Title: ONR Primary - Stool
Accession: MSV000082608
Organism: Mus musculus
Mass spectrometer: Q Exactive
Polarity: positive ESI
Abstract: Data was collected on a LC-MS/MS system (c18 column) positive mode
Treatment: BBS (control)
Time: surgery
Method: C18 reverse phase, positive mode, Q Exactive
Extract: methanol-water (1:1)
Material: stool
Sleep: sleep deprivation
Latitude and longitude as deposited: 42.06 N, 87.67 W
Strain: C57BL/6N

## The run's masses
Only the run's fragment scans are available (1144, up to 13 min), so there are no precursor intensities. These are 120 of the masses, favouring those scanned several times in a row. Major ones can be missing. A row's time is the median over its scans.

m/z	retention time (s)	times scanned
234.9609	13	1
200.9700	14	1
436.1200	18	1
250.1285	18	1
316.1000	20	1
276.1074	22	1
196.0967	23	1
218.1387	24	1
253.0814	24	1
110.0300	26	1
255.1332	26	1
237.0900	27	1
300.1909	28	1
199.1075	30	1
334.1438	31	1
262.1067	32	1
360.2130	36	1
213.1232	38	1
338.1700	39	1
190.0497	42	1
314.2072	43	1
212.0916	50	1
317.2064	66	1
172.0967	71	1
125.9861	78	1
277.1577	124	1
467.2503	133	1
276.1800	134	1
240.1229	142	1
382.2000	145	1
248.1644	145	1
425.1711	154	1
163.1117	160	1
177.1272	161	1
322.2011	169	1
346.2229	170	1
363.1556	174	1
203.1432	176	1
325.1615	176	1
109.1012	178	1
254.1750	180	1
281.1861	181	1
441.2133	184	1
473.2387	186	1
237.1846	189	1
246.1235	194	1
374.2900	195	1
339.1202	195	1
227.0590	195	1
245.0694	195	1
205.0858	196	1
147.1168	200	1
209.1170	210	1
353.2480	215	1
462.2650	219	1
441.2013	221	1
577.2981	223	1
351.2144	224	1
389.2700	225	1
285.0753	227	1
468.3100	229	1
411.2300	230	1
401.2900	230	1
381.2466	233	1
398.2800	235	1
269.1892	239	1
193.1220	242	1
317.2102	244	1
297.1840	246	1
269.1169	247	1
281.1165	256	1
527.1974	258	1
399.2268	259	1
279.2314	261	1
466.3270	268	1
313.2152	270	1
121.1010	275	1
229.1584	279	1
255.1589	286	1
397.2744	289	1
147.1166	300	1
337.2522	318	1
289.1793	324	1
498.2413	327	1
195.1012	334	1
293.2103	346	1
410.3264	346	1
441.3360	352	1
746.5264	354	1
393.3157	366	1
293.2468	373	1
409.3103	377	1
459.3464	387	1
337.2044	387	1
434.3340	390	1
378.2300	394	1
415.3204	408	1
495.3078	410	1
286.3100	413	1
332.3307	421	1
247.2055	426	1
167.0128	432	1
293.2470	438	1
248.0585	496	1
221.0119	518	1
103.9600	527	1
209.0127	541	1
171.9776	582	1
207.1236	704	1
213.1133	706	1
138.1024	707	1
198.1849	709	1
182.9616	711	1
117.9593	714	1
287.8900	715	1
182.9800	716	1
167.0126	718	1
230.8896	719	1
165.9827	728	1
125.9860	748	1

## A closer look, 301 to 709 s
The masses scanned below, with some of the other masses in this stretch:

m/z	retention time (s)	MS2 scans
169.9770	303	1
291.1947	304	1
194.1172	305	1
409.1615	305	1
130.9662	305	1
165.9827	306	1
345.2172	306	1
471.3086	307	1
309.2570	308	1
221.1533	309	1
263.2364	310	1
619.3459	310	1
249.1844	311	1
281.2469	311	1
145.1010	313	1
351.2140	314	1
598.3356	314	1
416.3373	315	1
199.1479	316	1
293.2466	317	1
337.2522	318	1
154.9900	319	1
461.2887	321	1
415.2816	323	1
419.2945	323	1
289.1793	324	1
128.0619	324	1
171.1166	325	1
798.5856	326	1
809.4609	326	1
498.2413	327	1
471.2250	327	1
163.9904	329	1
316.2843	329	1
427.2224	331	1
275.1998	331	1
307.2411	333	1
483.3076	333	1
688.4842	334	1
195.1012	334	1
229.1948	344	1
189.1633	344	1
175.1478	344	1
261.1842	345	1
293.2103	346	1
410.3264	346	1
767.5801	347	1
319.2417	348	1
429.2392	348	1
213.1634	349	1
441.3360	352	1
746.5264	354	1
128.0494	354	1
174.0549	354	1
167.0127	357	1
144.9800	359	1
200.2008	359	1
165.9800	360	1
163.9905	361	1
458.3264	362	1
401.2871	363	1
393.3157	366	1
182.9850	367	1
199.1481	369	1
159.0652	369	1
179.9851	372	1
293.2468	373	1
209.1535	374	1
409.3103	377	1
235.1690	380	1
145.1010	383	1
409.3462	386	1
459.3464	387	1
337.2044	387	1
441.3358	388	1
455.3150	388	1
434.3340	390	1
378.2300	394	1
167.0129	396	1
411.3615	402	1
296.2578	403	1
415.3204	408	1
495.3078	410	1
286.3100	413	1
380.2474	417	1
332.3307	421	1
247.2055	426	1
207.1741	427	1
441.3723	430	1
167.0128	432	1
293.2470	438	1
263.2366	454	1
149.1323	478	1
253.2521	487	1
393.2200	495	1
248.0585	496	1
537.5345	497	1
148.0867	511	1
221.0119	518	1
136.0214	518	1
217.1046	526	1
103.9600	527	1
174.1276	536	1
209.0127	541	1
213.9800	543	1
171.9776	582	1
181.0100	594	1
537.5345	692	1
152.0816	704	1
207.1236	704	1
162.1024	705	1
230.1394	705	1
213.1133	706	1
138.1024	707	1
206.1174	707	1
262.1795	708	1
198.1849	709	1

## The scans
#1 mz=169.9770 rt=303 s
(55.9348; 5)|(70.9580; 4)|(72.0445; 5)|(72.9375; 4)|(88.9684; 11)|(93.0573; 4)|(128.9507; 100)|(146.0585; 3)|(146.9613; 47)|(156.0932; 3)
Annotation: Reads as inorganic or metal-containing ion. (p = 0.80)

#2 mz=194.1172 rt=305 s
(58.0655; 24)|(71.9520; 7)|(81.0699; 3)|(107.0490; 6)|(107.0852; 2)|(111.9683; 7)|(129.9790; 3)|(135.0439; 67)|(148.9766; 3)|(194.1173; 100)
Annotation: [M]+ of C11H16NO2; a weak lead is (4-carboxyphenyl)methyl-trimethylazanium, C[N+](C)(C)Cc1ccc(C(=O)O)cc1 or something close to it. (p = 0.52).
Peaks: 58.0655 C3H8N+ (C8H8O2 lost); 107.0490 C7H7O+ (C4H9NO lost); 135.0439 C8H7O2+ (C3H9N lost); 194.1173 C11H16NO2+ precursor
Candidates for C11H16NO2 [M]+, with the chance of each: (4-carboxyphenyl)methyl-trimethylazanium, C[N+](C)(C)Cc1ccc(C(=O)O)cc1, p=48%; (3-carboxyphenyl)methyl-trimethylazanium, C[N+](C)(C)Cc1cccc(C(=O)O)c1, p=6%; other, p=46%

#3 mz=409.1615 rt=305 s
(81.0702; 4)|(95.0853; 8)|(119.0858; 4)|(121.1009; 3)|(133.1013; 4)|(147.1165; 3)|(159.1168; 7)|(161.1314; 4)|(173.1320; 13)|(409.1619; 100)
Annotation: Tentative composition C22H26NaO6+. (p = 0.55).
Peaks: 81.0702 C6H9+; 95.0853 C7H11+; 119.0858 C9H11+; 121.1009 C9H13+; 133.1013 C10H13+; 147.1165 C11H15+; 159.1168 C12H15+; 161.1314 C12H17+; 173.1320 C13H17+; 409.1619 C22H26NaO6+ precursor

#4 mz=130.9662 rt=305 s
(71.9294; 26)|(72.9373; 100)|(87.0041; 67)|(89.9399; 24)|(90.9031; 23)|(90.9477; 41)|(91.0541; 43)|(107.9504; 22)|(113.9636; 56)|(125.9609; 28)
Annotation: Reads as inorganic or metal-containing ion. (p = 0.80)

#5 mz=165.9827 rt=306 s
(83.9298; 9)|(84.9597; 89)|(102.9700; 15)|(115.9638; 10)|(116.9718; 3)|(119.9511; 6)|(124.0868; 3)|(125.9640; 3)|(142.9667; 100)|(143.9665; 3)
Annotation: Reads as inorganic or metal-containing ion. (p = 0.80)

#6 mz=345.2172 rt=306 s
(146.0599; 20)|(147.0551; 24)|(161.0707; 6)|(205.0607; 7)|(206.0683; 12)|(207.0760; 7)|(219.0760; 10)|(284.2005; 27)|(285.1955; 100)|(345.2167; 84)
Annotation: C20H29N2O3+; most likely C20H28N2O3 as [M+H]+. No structure assigned. (p = 0.86).
Peaks: 146.0599 C9H8NO+ (C11H21NO2 lost); 147.0551 C8H7N2O+ (C12H22O2 lost); 161.0707 C9H9N2O+ (C11H20O2 lost); 205.0607 C10H9N2O3+ (C10H20 lost); 206.0683 C10H10N2O3+•; 207.0760 C10H11N2O3+ (C10H18 lost); 219.0760 C11H11N2O3+ (C9H18 lost); 284.2005 C19H26NO+ (CH3NO2 lost); 285.1955 C18H25N2O+ (C2H4O2 lost); 345.2167 C20H29N2O3+ precursor

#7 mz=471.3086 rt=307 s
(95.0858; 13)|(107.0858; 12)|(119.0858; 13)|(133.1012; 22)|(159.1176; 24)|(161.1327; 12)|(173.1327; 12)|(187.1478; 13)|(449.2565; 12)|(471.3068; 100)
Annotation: Low-mass fragments fit 173.1327 C13H17+, 161.1327 C12H17+, 133.1012 C10H13+, 119.0858 C9H11+, 107.0858 C8H11+, 95.0858 C7H11+.

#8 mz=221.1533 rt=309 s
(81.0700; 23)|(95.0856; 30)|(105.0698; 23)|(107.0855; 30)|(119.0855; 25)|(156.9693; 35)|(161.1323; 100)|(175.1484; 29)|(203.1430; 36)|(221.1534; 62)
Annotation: C14H21O2+; most likely C14H20O2 as [M+H]+. No structure assigned. (p = 0.85).
Peaks: 81.0700 C6H9+ (C8H12O2 lost); 95.0856 C7H11+ (C7H10O2 lost); 105.0698 C8H9+ (C6H12O2 lost); 107.0855 C8H11+ (C6H10O2 lost); 119.0855 C9H11+ (C5H10O2 lost); 161.1323 C12H17+ (C2H4O2 lost); 175.1484 C13H19+ (CH2O2 lost); 203.1430 C14H19O+ (H2O lost); 221.1534 C14H21O2+ precursor

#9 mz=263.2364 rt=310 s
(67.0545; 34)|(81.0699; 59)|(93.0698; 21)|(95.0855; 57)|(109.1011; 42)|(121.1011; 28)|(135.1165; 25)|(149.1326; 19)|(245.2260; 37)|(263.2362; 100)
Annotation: The ion is C18H31O+. (p = 1.00). Likely class: Fatty Acyls.
Peaks: 67.0545 C5H7+ (C13H24O lost); 81.0699 C6H9+ (C12H22O lost); 93.0698 C7H9+ (C11H22O lost); 95.0855 C7H11+ (C11H20O lost); 109.1011 C8H13+ (C10H18O lost); 121.1011 C9H13+ (C9H18O lost); 135.1165 C10H15+ (C8H16O lost); 149.1326 C11H17+ (C7H14O lost); 245.2260 C18H29+ (H2O lost); 263.2362 C18H31O+ precursor

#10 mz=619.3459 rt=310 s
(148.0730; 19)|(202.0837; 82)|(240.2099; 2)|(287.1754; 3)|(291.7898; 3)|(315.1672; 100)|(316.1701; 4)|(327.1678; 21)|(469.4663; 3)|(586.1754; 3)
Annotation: [M+Na]+ of C33H48N4O6, probably Stercobilinogen, CCC1C(=O)NC(Cc2[nH]c(Cc3[nH]c(CC4NC(=O)C(C)C4CC)c(C)c3CCC(=O)O)c(CCC(=O)O)c2C)C1C. (p = 0.77).
Peaks: 148.0730 C7H11NNaO+; 202.0837 C10H13NNaO2+; 327.1678 C17H24N2NaO3+
Candidates for C33H48N4O6 [M+Na]+, with the chance of each: Stercobilinogen, CCC1C(=O)NC(Cc2[nH]c(Cc3[nH]c(CC4NC(=O)C(C)C4CC)c(C)c3CCC(=O)O)c(CCC(=O)O)c2C)C1C, p=77%; other, p=23%

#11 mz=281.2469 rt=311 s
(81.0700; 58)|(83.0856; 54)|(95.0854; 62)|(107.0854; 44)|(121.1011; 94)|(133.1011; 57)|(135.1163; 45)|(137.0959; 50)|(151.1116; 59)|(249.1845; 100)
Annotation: The ion is C18H33O2+. (p = 1.00). Likely class: Fatty Acyls.
Peaks: 81.0700 C6H9+; 83.0856 C6H11+ (C12H22O2 lost); 95.0854 C7H11+ (C11H22O2 lost); 107.0854 C8H11+ (C10H22O2 lost); 121.1011 C9H13+ (C9H20O2 lost); 133.1011 C10H13+; 135.1163 C10H15+ (C8H18O2 lost); 137.0959 C9H13O+ (C9H20O lost); 151.1116 C10H15O+ (C8H18O lost)

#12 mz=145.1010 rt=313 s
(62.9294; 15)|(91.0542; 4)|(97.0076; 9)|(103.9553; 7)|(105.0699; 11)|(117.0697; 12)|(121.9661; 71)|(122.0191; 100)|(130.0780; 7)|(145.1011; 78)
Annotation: Tentative composition C11H13+. Possibly formed in the source. Much of the strong signal is not assigned to this ion.

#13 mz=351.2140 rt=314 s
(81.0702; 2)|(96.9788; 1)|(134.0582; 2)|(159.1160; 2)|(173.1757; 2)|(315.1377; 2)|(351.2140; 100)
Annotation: Tentative composition C18H32NaO5+. Another ion of the same compound would help confirm this.

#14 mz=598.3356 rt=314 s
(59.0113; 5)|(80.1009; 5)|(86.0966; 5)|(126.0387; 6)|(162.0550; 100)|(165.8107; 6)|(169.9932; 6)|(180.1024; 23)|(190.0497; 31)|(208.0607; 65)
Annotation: Tentative formulas, best first: C34H48NO8+ 0.49. Low-mass fragments fit 86.0966 C5H12N+.

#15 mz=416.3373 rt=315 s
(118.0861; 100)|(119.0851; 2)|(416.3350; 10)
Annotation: The ion is C23H46NO5+. A better scan would help confirm this. (p = 0.92).
Peaks: 118.0861 C5H12NO2+; 416.3350 C23H46NO5+ precursor

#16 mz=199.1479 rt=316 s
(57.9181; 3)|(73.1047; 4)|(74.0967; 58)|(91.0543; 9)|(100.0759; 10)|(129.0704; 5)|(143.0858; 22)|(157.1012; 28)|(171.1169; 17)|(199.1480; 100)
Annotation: Tentative composition C15H19+. (p = 0.64).
Peaks: 91.0543 C7H7+ (C8H12 lost); 129.0704 C10H9+ (C5H10 lost); 143.0858 C11H11+ (C4H8 lost); 157.1012 C12H13+ (C3H6 lost); 171.1169 C13H15+ (C2H4 lost); 199.1480 C15H19+ precursor

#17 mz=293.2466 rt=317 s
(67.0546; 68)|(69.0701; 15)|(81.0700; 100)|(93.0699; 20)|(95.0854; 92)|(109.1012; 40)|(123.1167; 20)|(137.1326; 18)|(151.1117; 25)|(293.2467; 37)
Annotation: Tentatively the lipid FA 18:3 methyl ester (C19H32O2, [M+H]+). (p = 0.83).
Peaks: 67.0546 C5H7+; 69.0701 C5H9+; 81.0700 C6H9+; 93.0699 C7H9+; 95.0854 C7H11+ (C12H22O2 lost); 109.1012 C8H13+ (C11H20O2 lost); 123.1167 C9H15+ (C10H18O2 lost); 137.1326 C10H17+ (C9H16O2 lost); 151.1117 C10H15O+ (C9H18O lost); 293.2467 C19H33O2+ precursor

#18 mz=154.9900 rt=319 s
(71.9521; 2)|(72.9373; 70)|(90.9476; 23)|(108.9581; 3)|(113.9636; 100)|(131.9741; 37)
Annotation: Reads as inorganic or metal-containing ion. (p = 0.80)

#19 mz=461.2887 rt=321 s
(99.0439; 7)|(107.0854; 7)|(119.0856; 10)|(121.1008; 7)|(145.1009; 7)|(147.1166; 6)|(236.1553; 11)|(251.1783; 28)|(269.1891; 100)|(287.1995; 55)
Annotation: C27H41O6+; most likely C27H40O6 as [M+H]+. No structure assigned. (p = 0.85). Likely class: Steroids and steroid derivatives.
Peaks: 99.0439 C5H7O2+; 107.0854 C8H11+; 119.0856 C9H11+; 121.1008 C9H13+; 145.1009 C11H13+; 147.1166 C11H15+; 236.1553 C18H20+•; 251.1783 C19H23+; 269.1891 C19H25O+ (C8H16O5 lost); 287.1995 C19H27O2+ (C8H14O4 lost)

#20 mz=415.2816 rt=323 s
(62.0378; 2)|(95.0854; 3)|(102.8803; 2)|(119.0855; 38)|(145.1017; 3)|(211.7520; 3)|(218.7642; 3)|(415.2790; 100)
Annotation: Tentative formulas, best first: C24H40NaO4+ 0.20. Low-mass fragments fit 145.1017 C11H13+, 119.0855 C9H11+, 95.0854 C7H11+.

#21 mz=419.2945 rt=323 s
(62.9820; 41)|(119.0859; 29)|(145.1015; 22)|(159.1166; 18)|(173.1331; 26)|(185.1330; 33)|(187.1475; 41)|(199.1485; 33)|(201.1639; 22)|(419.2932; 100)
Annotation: The ion is C29H39O2+. (p = 0.91).
Peaks: 119.0859 C9H11+; 145.1015 C11H13+; 159.1166 C12H15+; 173.1331 C13H17+; 185.1330 C14H17+; 187.1475 C14H19+; 199.1485 C15H19+; 201.1639 C15H21+; 419.2932 C29H39O2+ precursor

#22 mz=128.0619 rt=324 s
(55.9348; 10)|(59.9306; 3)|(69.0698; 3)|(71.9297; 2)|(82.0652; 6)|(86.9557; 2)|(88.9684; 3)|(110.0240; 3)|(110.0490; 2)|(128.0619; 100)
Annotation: Reads as inorganic or metal-containing ion. A better scan would help confirm this. (p = 0.78)

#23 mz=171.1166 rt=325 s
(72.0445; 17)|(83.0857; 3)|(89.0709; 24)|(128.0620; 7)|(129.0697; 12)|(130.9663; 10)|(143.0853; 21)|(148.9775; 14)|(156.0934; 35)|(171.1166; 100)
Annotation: The ion is C13H15+. (p = 0.98).
Peaks: 83.0857 C6H11+ (C7H4 lost); 128.0620 C10H8+•; 129.0697 C10H9+ (C3H6 lost); 143.0853 C11H11+ (C2H4 lost); 156.0934 C12H12+•; 171.1166 C13H15+ precursor

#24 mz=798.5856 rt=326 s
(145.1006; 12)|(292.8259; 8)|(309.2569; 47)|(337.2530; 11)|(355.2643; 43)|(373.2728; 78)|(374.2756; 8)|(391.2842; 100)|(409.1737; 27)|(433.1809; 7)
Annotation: [2M+NH4]+ of C24H38O4; probably 12-Ketolithocholic acid, CC(CCC(=O)O)C1CCC2C3CCC4CC(O)CCC4(C)C3CC(=O)C12C or a near isomer. (p = 0.71). Likely class: Steroids and steroid derivatives. Another ion of the same compound would help confirm this.
Peaks: 145.1006 C11H13+; 309.2569 C23H33+; 337.2530 C24H33O+; 355.2643 C24H35O2+; 373.2728 C24H37O3+; 391.2842 C24H39O4+; 409.1737 C20H27NO8+•

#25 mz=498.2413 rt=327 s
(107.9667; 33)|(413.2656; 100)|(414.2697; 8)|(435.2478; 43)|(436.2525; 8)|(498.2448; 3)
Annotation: Tentative formulas, best first: C27H36N3O4S+ 0.19.

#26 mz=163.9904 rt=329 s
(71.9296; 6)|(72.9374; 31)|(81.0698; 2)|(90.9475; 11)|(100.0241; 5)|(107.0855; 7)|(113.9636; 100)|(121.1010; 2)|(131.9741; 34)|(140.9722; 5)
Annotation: Reads as inorganic or metal-containing ion. (p = 0.80)

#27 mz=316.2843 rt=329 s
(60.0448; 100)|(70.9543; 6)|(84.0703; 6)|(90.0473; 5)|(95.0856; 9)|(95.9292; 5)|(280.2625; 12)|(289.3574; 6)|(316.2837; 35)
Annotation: C18H38NO3+; most likely C18H37NO3 as [M+H]+. No structure assigned. (p = 0.86).
Peaks: 60.0448 C2H6NO+; 95.0856 C7H11+; 280.2625 C18H34NO+ (2 H2O lost); 316.2837 C18H38NO3+ precursor

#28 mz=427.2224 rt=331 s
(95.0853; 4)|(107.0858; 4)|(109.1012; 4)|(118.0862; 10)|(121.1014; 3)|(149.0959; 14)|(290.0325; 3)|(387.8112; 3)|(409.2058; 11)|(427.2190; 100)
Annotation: Low-mass fragments fit 149.0959 C10H13O+, 121.1014 C9H13+, 118.0862 C5H12NO2+, 109.1012 C8H13+, 107.0858 C8H11+, 95.0853 C7H11+.

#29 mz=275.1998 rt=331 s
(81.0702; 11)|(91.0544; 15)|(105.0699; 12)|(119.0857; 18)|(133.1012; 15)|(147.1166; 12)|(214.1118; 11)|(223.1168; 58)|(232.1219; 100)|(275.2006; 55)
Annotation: The ion is C18H27O2+.

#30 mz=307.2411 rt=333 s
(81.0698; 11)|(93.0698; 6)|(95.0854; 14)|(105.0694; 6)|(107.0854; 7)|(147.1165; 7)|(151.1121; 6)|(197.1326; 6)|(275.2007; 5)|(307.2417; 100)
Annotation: Tentative composition C23H31+. (p = 0.64).
Peaks: 81.0698 C6H9+; 93.0698 C7H9+; 95.0854 C7H11+; 105.0694 C8H9+; 107.0854 C8H11+; 147.1165 C11H15+ (C12H16 lost); 197.1326 C15H17+ (C8H14 lost); 307.2417 C23H31+ precursor

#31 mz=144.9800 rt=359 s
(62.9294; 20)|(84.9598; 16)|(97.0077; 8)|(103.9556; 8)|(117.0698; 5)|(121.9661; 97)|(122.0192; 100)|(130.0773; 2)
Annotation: Reads as inorganic or metal-containing ion. (p = 0.80)

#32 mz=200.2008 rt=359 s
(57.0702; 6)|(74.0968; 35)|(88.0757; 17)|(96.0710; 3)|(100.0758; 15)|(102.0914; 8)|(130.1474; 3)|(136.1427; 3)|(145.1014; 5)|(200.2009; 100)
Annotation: C12H26NO+; most likely C12H25NO as [M+H]+. No structure assigned. (p = 0.95).
Peaks: 57.0702 C4H9+ (C8H17NO lost); 74.0968 C4H12N+ (C8H14O lost); 88.0757 C4H10NO+ (C8H16 lost); 100.0758 C5H10NO+ (C7H16 lost); 102.0914 C5H12NO+ (C7H14 lost); 200.2009 C12H26NO+ precursor
Candidates for C12H25NO [M+H]+, with the chance of each: N,N-diethyloctanamide, CCCCCCCC(=O)N(CC)CC, p=23%; Dodecanamide, CCCCCCCCCCCC(N)=O, p=4%; other, p=73%

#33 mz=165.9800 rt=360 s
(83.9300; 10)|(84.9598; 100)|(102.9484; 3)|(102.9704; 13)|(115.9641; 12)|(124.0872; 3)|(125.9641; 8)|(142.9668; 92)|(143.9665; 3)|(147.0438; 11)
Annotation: Reads as inorganic or metal-containing ion. (p = 0.80)

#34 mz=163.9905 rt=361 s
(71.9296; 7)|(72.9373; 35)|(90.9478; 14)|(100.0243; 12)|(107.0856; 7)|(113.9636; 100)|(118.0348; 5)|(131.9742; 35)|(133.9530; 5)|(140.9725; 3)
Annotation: Reads as inorganic or metal-containing ion. (p = 0.80)

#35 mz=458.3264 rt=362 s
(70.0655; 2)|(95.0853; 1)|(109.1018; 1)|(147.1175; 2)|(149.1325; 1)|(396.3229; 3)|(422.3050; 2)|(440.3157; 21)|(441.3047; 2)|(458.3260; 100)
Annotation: The ion is C28H44NO4+. (p = 0.99).
Peaks: 70.0655 C4H8N+; 95.0853 C7H11+; 109.1018 C8H13+; 147.1175 C11H15+; 149.1325 C11H17+; 422.3050 C28H40NO2+ (2 H2O lost); 440.3157 C28H42NO3+ (H2O lost); 458.3260 C28H44NO4+ precursor

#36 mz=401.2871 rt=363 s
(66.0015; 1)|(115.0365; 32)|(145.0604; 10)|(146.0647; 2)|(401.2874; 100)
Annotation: C20H42NaO6+; most likely C20H42O6 as [M+Na]+. No structure assigned. A better scan would help confirm this. (p = 0.80).
Peaks: 115.0365 C3H8NaO3+; 401.2874 C20H42NaO6+ precursor

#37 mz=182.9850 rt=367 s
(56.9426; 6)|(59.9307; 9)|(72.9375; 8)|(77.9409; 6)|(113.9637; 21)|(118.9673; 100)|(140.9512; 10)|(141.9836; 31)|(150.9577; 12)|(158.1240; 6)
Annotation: Reads as inorganic or metal-containing ion. (p = 0.80)

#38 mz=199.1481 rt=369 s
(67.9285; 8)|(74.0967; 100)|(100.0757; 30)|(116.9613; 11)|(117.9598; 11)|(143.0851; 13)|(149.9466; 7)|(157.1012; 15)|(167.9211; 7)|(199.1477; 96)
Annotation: The ion is C15H19+. A better scan would help confirm this.

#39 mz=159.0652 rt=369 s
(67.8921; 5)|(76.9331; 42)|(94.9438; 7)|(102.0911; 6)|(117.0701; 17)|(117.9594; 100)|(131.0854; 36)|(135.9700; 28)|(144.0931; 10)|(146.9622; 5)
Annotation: Reads as inorganic or metal-containing ion. A better scan would help confirm this. (p = 0.78)

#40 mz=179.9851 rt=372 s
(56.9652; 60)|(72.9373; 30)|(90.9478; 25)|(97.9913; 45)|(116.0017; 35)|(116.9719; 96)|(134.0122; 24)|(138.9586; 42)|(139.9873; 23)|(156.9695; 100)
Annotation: Reads as inorganic or metal-containing ion. (p = 0.80)

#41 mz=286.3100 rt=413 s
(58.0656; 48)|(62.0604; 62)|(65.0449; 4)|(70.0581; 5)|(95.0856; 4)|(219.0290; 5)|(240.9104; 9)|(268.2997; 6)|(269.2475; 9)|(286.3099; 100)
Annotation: The ion is C18H40NO+. (p = 0.99).
Peaks: 58.0656 C3H8N+; 62.0604 C2H8NO+; 95.0856 C7H11+; 268.2997 C18H38N+ (H2O lost); 286.3099 C18H40NO+ precursor

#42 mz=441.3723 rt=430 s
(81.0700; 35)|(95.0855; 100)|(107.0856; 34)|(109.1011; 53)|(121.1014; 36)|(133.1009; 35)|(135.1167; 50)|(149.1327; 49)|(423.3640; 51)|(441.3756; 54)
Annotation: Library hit: Soyaspongenol C; C30H48O2; [M+H]+; C1CC2(C)C(=CCC3C4(C)CCC(O)C(C)(CO)C4CCC32C)C2CC(C)(C)C=CC12C. Compound class: Prenol lipids.
Peaks: 81.0700 C6H9+; 95.0855 C7H11+; 107.0856 C8H11+; 109.1011 C8H13+; 121.1014 C9H13+; 133.1009 C10H13+; 135.1167 C10H15+; 149.1327 C11H17+; 441.3756 C30H49O2+ precursor

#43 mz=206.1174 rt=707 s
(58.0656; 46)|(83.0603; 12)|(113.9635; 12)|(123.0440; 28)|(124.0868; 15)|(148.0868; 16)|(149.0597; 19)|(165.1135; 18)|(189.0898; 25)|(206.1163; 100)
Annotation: The ion is C12H16NO2+.

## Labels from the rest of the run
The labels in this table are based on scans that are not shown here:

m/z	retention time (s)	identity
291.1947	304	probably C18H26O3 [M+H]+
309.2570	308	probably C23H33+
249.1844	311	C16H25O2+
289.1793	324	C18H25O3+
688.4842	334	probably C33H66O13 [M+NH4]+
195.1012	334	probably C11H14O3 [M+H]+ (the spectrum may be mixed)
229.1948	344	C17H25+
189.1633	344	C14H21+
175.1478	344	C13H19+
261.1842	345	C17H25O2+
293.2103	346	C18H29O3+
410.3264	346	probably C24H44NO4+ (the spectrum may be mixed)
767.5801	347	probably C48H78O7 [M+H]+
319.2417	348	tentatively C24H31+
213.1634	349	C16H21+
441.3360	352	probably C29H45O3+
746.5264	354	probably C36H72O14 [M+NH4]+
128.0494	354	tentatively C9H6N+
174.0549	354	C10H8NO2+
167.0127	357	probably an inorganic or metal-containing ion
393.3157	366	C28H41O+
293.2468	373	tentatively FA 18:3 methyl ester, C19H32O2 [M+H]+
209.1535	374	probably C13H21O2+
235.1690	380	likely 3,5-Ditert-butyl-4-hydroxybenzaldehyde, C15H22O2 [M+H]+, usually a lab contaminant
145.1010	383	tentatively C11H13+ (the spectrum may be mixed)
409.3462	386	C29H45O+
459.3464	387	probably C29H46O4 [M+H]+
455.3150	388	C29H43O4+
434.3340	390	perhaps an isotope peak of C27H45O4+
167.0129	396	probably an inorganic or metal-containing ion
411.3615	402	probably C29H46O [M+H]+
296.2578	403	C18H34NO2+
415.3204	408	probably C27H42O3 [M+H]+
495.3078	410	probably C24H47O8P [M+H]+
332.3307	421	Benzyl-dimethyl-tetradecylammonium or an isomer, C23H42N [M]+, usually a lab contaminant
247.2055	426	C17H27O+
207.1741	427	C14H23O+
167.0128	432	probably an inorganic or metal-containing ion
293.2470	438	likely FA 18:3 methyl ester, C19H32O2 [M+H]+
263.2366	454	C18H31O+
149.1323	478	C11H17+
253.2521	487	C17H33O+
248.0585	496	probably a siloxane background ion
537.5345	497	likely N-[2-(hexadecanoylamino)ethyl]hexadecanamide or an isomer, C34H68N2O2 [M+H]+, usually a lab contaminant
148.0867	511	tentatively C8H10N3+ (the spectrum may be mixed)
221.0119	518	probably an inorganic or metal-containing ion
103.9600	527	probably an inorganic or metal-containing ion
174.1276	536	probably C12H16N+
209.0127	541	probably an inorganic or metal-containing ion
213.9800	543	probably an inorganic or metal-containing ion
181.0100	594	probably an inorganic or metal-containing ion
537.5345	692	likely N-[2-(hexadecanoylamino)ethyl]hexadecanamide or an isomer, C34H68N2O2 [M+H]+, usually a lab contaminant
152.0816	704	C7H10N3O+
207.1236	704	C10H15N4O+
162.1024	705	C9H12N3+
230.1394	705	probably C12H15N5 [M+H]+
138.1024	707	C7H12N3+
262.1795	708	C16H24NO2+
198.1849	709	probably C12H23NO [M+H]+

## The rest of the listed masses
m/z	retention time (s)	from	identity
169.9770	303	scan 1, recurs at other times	probably an inorganic or metal-containing ion (perhaps background, or a peak's tail)
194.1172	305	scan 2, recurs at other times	tentatively (4-carboxyphenyl)methyl-trimethylazanium or an isomer, C11H16NO2 [M]+, usually a lab contaminant (perhaps background, or a peak's tail)
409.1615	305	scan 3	tentatively C22H26NaO6+
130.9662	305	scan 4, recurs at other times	probably an inorganic or metal-containing ion (perhaps background, or a peak's tail)
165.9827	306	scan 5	probably an inorganic or metal-containing ion
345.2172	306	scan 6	probably C20H28N2O3 [M+H]+
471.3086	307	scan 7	unlabelled
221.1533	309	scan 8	probably C14H20O2 [M+H]+
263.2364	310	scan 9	C18H31O+
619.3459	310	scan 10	likely Stercobilinogen, C33H48N4O6 [M+Na]+
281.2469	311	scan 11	C18H33O2+
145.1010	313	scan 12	tentatively C11H13+ (the spectrum may be mixed)
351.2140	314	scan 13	tentatively C18H32NaO5+
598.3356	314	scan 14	unlabelled
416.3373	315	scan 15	probably C23H46NO5+
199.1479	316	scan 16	tentatively C15H19+
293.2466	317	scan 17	tentatively FA 18:3 methyl ester, C19H32O2 [M+H]+
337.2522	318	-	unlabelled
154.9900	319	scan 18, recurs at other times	probably an inorganic or metal-containing ion (perhaps background, or a peak's tail)
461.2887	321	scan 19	probably C27H40O6 [M+H]+
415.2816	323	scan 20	unlabelled
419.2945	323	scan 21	C29H39O2+
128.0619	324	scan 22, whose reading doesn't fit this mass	unlabelled
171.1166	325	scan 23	C13H15+
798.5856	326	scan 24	likely 12-Ketolithocholic acid or an isomer, C24H38O4 [2M+NH4]+
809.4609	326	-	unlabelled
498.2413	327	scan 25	unlabelled
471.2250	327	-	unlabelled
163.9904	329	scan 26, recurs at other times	probably an inorganic or metal-containing ion (perhaps background, or a peak's tail)
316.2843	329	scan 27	probably C18H37NO3 [M+H]+
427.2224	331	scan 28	unlabelled
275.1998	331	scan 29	probably C18H27O2+
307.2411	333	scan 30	tentatively C23H31+
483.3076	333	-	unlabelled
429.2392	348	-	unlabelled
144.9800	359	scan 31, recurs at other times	probably an inorganic or metal-containing ion (perhaps background, or a peak's tail)
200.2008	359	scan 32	probably C12H25NO [M+H]+
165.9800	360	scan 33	probably an inorganic or metal-containing ion
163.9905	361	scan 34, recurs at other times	probably an inorganic or metal-containing ion (perhaps background, or a peak's tail)
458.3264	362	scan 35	C28H44NO4+
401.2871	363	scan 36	probably C20H42O6 [M+Na]+
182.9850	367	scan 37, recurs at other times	probably an inorganic or metal-containing ion (perhaps background, or a peak's tail)
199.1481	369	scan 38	probably C15H19+
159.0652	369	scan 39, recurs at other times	probably an inorganic or metal-containing ion (perhaps background, or a peak's tail)
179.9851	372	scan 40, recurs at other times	probably an inorganic or metal-containing ion (perhaps background, or a peak's tail)
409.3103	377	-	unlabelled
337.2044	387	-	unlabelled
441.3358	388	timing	probably [M+H-H2O]+ of the molecule that gives 459.3464 (C29H46O4)
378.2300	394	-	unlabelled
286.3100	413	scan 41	C18H40NO+
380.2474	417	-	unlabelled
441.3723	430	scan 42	putatively Soyaspongenol C, C30H48O2 [M+H]+
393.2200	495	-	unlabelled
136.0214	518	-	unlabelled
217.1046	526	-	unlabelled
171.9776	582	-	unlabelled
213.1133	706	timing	probably [M+H-NH3]+ of the molecule that gives 230.1394 (C12H15N5)
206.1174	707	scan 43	probably C12H16NO2+

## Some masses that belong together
- At 387 s, 2 masses probably come from one molecule, C29H46O4: 459.3464 [M+H]+ and 441.3358 [M+H-H2O]+.
- At 705 s, 2 masses probably come from one molecule, C12H15N5: 230.1394 [M+H]+ and 213.1133 [M+H-NH3]+.